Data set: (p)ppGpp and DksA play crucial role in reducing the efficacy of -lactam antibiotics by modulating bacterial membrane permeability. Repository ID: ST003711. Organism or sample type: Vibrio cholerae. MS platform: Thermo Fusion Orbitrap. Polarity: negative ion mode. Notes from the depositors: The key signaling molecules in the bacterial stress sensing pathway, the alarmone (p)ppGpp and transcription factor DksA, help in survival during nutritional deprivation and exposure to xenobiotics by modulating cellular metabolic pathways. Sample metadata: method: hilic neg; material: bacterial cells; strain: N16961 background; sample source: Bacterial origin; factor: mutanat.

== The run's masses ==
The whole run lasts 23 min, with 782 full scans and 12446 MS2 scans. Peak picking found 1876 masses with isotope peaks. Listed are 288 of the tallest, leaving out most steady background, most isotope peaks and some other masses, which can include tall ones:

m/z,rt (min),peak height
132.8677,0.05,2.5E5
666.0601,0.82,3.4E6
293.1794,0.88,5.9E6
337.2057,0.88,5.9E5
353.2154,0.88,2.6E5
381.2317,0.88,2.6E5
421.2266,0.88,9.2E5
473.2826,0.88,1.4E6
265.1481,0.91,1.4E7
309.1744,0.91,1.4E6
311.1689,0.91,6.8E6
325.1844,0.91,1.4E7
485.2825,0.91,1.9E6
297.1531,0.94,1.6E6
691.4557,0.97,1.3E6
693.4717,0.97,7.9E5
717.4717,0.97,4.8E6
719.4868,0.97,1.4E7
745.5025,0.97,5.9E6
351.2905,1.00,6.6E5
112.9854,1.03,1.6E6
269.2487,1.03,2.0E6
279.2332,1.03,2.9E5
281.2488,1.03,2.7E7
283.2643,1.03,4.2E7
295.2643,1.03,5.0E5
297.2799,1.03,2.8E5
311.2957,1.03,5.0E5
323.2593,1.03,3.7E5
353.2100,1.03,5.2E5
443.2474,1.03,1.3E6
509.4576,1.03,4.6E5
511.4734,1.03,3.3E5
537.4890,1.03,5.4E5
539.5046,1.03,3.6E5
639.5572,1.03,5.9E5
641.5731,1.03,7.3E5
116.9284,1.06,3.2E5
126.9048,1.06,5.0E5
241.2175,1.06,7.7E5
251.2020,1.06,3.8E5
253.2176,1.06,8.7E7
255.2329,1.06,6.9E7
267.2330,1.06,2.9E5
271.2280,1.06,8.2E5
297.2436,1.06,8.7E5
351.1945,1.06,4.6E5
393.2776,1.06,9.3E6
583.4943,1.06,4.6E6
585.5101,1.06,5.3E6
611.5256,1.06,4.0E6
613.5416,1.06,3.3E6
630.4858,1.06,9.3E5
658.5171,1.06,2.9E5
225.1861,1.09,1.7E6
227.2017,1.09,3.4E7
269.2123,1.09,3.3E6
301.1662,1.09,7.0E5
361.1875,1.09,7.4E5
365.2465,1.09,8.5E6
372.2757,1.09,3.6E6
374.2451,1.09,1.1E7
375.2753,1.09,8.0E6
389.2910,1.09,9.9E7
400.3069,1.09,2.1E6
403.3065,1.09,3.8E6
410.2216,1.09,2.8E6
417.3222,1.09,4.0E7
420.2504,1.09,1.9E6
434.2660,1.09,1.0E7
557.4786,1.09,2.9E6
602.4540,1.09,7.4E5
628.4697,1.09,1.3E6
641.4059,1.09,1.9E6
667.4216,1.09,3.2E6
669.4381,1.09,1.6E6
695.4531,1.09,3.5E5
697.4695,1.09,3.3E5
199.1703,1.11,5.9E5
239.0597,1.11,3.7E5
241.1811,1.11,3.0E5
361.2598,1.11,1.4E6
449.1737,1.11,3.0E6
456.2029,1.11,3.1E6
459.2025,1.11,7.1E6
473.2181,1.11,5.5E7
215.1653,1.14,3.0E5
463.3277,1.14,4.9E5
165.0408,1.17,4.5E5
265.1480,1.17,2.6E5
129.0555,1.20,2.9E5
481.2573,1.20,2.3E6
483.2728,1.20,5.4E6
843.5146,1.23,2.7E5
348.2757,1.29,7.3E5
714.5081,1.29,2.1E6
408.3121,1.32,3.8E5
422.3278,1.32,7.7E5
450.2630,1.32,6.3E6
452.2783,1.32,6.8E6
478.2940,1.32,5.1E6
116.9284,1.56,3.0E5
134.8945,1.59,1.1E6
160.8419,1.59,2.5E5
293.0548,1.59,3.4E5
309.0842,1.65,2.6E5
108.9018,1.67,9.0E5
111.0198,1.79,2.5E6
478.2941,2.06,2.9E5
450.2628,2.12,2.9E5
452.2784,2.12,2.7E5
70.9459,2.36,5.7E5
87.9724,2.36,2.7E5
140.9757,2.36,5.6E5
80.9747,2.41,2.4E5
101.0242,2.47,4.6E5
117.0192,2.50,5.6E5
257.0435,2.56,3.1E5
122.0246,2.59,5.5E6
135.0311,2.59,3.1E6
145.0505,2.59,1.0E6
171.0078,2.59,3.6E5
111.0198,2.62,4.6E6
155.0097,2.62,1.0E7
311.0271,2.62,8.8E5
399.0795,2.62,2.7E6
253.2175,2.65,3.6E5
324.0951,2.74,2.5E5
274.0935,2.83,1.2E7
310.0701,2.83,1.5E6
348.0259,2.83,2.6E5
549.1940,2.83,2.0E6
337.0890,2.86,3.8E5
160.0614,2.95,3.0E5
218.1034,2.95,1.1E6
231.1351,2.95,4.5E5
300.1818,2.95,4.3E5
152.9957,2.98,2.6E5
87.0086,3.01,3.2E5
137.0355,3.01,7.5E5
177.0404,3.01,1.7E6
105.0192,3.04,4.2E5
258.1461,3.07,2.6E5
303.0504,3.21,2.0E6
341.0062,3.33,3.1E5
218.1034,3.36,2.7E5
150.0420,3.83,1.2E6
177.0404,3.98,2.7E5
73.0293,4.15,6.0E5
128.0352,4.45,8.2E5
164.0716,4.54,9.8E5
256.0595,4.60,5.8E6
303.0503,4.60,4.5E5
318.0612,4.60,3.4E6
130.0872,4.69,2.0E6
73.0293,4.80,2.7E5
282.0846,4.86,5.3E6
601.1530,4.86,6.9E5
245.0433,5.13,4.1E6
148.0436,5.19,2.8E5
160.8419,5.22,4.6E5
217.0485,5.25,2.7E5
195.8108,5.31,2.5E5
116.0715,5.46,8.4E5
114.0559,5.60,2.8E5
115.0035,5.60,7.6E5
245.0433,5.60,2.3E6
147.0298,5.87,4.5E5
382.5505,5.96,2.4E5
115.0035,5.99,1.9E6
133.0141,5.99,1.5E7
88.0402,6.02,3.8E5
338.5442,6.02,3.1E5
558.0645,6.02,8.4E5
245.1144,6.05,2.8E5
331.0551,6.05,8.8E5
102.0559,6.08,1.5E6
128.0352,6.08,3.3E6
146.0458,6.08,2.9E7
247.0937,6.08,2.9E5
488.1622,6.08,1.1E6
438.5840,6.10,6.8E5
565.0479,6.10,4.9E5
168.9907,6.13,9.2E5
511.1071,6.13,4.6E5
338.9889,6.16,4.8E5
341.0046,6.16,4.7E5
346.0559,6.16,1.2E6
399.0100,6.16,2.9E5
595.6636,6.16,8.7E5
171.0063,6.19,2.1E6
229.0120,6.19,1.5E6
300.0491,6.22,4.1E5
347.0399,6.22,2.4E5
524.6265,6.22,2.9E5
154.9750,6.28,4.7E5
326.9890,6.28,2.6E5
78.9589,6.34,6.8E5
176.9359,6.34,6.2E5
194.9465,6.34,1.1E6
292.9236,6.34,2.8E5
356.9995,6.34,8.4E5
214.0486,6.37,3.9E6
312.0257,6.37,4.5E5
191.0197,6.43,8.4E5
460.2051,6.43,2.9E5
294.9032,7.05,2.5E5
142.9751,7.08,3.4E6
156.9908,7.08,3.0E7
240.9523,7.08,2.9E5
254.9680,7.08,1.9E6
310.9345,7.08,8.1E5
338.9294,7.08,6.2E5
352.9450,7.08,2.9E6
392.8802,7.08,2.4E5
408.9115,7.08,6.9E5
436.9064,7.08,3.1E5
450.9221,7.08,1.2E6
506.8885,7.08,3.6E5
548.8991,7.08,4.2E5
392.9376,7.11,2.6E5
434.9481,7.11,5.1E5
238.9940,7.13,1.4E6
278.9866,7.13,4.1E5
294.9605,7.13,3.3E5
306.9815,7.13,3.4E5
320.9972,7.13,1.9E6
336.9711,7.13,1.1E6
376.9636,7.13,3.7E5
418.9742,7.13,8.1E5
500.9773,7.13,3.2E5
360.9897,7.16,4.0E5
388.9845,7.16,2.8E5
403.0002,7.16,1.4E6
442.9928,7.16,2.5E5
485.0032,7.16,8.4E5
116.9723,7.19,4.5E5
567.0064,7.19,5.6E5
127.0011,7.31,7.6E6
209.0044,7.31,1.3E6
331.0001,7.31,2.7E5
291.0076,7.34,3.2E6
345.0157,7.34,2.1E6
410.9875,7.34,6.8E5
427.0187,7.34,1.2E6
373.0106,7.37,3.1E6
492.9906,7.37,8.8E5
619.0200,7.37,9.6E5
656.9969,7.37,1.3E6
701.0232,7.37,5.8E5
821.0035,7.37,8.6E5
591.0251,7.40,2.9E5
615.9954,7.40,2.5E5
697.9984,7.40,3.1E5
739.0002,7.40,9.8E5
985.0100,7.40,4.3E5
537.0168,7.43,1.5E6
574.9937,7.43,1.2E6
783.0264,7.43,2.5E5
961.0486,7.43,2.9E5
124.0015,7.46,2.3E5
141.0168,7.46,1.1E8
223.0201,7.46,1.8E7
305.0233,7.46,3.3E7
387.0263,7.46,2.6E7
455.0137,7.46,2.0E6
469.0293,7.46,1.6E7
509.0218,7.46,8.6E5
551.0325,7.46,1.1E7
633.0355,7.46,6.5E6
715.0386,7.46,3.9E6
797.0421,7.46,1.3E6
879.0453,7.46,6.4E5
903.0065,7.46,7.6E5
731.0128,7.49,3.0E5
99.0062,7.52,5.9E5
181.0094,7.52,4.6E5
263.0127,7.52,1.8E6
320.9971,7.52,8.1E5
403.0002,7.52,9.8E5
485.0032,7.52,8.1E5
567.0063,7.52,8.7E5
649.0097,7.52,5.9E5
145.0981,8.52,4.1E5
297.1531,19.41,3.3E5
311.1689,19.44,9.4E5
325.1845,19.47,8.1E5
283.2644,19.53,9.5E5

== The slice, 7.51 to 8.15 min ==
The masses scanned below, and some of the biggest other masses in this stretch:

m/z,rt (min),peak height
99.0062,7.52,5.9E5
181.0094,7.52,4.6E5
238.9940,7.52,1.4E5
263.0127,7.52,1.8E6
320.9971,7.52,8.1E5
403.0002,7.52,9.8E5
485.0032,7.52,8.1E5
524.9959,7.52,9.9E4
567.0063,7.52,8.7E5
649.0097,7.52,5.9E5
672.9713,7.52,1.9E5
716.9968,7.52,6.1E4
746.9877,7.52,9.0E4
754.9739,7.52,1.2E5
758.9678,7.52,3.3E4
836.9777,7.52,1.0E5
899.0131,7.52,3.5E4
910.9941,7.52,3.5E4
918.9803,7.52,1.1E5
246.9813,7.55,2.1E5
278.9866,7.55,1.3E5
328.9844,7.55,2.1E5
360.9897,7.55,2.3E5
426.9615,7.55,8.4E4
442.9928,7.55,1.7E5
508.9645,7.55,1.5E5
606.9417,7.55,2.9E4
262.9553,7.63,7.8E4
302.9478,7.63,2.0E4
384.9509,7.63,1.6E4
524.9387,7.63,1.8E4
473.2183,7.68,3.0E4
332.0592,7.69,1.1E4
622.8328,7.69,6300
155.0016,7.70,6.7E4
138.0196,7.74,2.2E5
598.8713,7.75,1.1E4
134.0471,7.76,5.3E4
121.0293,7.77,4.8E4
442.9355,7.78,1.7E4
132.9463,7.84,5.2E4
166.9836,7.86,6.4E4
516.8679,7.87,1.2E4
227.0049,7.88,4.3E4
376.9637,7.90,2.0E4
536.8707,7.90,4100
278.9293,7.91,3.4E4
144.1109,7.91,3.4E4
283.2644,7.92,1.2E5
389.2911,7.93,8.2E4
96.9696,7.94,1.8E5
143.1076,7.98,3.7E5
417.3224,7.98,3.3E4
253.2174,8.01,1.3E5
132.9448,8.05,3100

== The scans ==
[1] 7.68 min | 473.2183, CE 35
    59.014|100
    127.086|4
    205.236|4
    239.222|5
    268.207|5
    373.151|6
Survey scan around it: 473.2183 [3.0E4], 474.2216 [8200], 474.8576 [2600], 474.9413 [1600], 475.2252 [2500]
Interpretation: Ion formula probably C26H33O8-.
Candidates for C24H30O6 [M+CH3COO]-, with the chance of each:
CC(=O)OCC(=O)C1(O)C(C)CC2C3CCC4=CC(=O)C=CC4(C)C3C(=O)CC21C (0.10)
not listed (0.90)
Peak formulas, by exact mass:
m/z 59.014 C2H3O2-

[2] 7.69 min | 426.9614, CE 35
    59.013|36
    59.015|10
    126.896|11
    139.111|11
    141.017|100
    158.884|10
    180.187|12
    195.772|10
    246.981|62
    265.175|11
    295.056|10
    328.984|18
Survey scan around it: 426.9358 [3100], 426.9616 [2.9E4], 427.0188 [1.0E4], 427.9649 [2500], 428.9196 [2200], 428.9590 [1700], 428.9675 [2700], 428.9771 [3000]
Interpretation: Losses from the precursor: H3PO4 to 328.984.

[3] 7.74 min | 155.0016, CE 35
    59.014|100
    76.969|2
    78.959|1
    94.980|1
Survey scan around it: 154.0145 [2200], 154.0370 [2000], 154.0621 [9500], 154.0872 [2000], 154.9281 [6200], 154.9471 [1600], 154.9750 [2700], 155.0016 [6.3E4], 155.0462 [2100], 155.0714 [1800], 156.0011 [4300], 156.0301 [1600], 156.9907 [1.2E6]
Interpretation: Ion formula probably C3H7O5S-. This spectrum alone may not be enough to confirm it.
Candidates for C3H8O5S [M-H]-, with the chance of each:
LLQ, O=S(=O)(O)CC(O)CO (0.45)
2,2-dihydroxypropane-1-sulfonic acid, CC(O)(O)CS(=O)(=O)O (0.03)
not listed (0.52)
Peak formulas, by exact mass:
m/z 59.014 C2H3O2- loss of CH4O3S

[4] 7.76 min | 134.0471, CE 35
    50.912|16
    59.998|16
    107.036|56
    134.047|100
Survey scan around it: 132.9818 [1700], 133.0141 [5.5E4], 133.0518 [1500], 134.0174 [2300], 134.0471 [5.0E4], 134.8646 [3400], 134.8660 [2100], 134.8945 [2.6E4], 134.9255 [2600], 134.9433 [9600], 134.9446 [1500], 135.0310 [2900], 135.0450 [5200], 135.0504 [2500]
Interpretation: Ion formula C5H4N5-; adduct and structure open.
Peak formulas, by exact mass:
m/z 107.036 C4H3N4- loss of HCN
m/z 134.047 C5H4N5- precursor

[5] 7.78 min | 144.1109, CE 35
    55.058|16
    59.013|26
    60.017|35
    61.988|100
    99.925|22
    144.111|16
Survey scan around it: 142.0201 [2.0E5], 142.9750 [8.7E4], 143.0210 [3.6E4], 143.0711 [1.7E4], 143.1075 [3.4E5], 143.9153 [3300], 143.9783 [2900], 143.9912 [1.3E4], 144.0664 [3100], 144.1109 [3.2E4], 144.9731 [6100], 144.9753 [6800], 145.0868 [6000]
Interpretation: Ion formula C8H15O2-; adduct and structure open. The selected precursor is its M+1 isotope peak.

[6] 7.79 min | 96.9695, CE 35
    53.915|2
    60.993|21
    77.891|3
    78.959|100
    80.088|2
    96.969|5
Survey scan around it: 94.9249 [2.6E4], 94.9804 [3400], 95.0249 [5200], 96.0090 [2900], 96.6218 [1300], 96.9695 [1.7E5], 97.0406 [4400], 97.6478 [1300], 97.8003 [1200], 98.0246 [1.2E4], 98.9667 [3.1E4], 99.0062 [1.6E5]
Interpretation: Likely inorganic or metal-containing ion.

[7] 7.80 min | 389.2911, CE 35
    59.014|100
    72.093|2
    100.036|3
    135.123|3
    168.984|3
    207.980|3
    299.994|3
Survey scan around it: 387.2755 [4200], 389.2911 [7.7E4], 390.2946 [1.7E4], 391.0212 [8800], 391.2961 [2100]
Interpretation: Ion formula C21H41O6-; adduct and structure open.
Peak formulas, by exact mass:
m/z 59.014 C2H3O2-

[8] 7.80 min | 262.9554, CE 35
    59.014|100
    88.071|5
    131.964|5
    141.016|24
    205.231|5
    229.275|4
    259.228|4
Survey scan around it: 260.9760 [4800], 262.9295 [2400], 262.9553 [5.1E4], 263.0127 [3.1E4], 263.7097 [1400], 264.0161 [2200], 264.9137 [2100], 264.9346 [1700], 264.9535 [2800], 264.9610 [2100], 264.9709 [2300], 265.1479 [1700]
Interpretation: Reads as salt cluster ion (C4H6O8ClNa2-).

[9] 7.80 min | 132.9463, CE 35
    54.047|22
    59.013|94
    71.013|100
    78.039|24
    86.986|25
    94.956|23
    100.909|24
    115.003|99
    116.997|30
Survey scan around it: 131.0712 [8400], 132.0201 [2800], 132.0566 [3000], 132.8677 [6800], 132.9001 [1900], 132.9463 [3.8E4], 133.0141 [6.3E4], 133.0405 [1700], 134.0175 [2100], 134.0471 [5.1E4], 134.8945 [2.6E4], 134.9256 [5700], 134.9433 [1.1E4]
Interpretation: No confident match or formula. The spectrum may be mixed.

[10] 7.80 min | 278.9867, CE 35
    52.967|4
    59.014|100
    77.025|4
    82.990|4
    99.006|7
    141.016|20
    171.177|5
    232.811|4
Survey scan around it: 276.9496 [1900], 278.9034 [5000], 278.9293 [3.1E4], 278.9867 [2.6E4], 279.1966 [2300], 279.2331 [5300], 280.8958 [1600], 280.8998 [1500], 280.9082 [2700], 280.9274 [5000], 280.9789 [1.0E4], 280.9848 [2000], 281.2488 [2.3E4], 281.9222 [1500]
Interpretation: Reads as salt cluster ion (C4H10O9PNa2-). The spectrum may be mixed.

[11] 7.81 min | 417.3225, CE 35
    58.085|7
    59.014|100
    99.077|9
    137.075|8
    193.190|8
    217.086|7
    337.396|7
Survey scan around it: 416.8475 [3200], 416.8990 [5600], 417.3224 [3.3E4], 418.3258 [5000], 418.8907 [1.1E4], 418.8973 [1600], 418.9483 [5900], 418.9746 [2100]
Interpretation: Ion formula probably C23H45O6-.
Peak formulas, by exact mass:
m/z 59.014 C2H3O2-

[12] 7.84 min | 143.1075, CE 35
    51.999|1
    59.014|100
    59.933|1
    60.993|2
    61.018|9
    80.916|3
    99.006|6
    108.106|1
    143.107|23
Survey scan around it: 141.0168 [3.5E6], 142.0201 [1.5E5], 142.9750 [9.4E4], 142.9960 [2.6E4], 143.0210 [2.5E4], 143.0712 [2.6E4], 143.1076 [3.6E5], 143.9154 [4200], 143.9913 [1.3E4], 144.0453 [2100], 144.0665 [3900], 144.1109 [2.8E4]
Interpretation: Likely formula C8H16O2 ([M-H]-, ion C8H15O2-). This scan alone may not settle the call.
Candidates for C8H16O2 [M-H]-, with the chance of each:
octanoate, CCCCCCCC(=O)O (0.27)
Hexyl acetate, CCCCCCOC(C)=O (0.03)
not listed (0.70)
Peak formulas, by exact mass:
m/z 59.014 C2H3O2- loss of C6H12
m/z 143.107 C8H15O2- precursor

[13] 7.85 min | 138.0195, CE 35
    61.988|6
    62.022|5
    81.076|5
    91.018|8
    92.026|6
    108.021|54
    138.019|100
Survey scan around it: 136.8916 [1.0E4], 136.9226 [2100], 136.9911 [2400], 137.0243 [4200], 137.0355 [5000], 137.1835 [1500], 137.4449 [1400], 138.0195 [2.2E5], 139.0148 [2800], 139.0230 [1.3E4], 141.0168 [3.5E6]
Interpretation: Ion formula C6H4NO3-; adduct and structure open.

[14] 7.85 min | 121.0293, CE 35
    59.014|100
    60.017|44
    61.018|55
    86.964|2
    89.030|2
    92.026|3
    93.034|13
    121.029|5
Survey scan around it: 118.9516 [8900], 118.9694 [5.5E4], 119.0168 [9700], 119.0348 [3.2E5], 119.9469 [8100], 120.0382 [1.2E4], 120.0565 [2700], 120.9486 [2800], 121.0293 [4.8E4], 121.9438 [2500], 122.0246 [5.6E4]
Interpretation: Likely formula C7H6O2 ([M-H]-, ion C7H5O2-).

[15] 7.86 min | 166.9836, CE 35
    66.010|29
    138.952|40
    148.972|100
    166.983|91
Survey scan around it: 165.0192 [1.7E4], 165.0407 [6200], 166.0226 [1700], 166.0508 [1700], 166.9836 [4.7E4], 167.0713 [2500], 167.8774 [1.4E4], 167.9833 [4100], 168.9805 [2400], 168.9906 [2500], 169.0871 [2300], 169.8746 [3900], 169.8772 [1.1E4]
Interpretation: Likely inorganic or metal-containing ion. This scan alone may not settle the call.

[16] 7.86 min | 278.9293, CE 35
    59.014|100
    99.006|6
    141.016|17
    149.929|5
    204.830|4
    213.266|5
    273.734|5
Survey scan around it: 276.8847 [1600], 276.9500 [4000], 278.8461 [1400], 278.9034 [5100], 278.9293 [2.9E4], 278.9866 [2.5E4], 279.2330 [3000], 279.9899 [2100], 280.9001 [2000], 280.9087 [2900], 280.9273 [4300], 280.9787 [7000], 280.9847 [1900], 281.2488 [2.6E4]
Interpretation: Reads as salt cluster ion (C4H6O8ClNaK-). The spectrum may be mixed.

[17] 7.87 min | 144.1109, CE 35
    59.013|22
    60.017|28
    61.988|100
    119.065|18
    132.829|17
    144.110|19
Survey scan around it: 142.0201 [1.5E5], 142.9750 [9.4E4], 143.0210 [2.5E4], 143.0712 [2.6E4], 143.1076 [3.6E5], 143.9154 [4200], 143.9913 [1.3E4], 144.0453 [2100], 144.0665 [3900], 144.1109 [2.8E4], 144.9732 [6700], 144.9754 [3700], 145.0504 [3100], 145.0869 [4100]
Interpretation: Ion formula probably C8H15O2-. The selected precursor is its M+1 isotope peak.

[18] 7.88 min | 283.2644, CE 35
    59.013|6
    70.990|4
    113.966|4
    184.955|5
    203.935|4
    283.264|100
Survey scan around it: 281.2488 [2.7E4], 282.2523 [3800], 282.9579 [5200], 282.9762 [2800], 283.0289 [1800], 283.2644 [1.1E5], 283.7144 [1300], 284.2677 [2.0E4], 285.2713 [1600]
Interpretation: Ion formula C18H35O2-; adduct and structure open.

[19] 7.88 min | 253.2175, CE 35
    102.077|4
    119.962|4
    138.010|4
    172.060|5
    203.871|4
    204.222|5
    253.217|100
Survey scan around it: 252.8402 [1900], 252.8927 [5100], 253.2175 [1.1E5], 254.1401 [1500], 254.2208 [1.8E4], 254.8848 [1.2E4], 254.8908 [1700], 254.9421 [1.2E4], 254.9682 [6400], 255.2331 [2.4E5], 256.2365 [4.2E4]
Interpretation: Ion formula probably C16H29O2-.

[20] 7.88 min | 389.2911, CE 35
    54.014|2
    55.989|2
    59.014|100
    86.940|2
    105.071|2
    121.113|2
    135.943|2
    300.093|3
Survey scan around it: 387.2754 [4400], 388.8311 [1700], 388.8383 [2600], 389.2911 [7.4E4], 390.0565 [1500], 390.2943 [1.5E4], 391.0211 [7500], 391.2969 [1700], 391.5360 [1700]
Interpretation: Ion formula probably C21H41O6-.
Peak formulas, by exact mass:
m/z 59.014 C2H3O2-

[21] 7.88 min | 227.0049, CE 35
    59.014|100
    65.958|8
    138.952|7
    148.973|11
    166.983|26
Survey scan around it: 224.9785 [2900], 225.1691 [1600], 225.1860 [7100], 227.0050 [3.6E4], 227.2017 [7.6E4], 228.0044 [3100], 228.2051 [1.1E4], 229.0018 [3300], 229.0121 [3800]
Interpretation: Candidate ion formulas, none certain: C6H11O5S2- 0.08. The spectrum may be mixed.

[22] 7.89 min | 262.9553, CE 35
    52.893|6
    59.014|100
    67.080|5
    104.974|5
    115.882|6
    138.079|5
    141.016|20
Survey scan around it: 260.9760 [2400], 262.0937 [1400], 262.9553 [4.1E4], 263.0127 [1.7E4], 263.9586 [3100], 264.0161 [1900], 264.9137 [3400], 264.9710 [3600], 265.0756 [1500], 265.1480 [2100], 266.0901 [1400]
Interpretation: Reads as salt cluster ion (C4H6O8ClNa2-). This scan alone may not settle the call.

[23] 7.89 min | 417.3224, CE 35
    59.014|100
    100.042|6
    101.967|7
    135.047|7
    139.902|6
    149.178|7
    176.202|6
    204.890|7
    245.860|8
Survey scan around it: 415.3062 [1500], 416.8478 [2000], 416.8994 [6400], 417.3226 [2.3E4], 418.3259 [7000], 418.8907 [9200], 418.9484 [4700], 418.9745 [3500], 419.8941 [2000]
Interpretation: Ion formula probably C23H45O6-.
Peak formulas, by exact mass:
m/z 59.014 C2H3O2-

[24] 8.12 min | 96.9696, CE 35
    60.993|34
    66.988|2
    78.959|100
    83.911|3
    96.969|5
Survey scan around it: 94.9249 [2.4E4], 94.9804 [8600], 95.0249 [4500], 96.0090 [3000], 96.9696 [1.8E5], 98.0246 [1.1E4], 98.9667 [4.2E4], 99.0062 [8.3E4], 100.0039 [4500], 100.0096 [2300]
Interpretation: Ion formula H2O4P-; adduct and structure open. May be an in-source fragment.
Peak formulas, by exact mass:
m/z 78.959 O3P- loss of H2O
m/z 96.969 H2O4P- precursor

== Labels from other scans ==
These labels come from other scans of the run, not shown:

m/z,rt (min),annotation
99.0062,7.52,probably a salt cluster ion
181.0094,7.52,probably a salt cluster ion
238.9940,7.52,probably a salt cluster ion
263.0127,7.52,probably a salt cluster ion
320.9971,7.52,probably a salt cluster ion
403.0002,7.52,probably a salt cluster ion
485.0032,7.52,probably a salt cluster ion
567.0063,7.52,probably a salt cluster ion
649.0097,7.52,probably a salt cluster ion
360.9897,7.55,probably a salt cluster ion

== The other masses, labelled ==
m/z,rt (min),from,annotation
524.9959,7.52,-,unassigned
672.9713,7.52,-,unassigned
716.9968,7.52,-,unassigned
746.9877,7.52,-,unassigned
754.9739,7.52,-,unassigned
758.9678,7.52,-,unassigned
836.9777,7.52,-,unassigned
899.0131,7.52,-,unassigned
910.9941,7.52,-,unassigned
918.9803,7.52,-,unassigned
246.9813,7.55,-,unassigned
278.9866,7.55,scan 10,probably a salt cluster ion
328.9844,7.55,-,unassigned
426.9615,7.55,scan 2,unassigned
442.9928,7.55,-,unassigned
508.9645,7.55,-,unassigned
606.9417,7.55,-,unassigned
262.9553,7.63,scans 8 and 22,probably a salt cluster ion
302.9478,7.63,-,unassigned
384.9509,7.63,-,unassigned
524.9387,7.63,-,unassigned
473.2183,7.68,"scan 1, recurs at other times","tentatively C26H33O8- (perhaps background, or a peak's tail)"
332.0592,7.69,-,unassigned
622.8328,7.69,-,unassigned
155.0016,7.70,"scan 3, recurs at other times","tentatively C3H7O5S- (perhaps background, or a peak's tail)"
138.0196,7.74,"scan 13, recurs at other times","probably C6H4NO3- (perhaps background, or a peak's tail)"
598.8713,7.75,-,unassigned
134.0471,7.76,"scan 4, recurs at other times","C5H4N5- (perhaps background, or a peak's tail)"
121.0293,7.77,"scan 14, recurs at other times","probably C7H6O2 [M-H]- (perhaps background, or a peak's tail)"
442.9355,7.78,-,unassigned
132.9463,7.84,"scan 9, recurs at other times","unassigned (perhaps background, or a peak's tail)"
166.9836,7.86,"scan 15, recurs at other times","probably an inorganic or metal-containing ion (perhaps background, or a peak's tail)"
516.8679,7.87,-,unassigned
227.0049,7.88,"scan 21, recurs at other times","unassigned (perhaps background, or a peak's tail)"
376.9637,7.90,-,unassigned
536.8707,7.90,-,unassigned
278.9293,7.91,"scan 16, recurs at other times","probably a salt cluster ion (perhaps background, or a peak's tail)"
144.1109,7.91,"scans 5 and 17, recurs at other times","perhaps an isotope peak of C8H15O2- (perhaps background, or a peak's tail)"
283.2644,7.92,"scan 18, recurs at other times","probably C18H35O2- (perhaps background, or a peak's tail)"
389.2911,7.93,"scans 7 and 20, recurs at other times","C21H41O6- (perhaps background, or a peak's tail)"
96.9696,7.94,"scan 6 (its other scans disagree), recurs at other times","probably an inorganic or metal-containing ion (perhaps background, or a peak's tail)"
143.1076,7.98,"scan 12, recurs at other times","probably C8H16O2 [M-H]- (perhaps background, or a peak's tail)"
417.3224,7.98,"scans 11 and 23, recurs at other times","tentatively C23H45O6- (perhaps background, or a peak's tail)"
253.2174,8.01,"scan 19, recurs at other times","tentatively C16H29O2- (perhaps background, or a peak's tail)"
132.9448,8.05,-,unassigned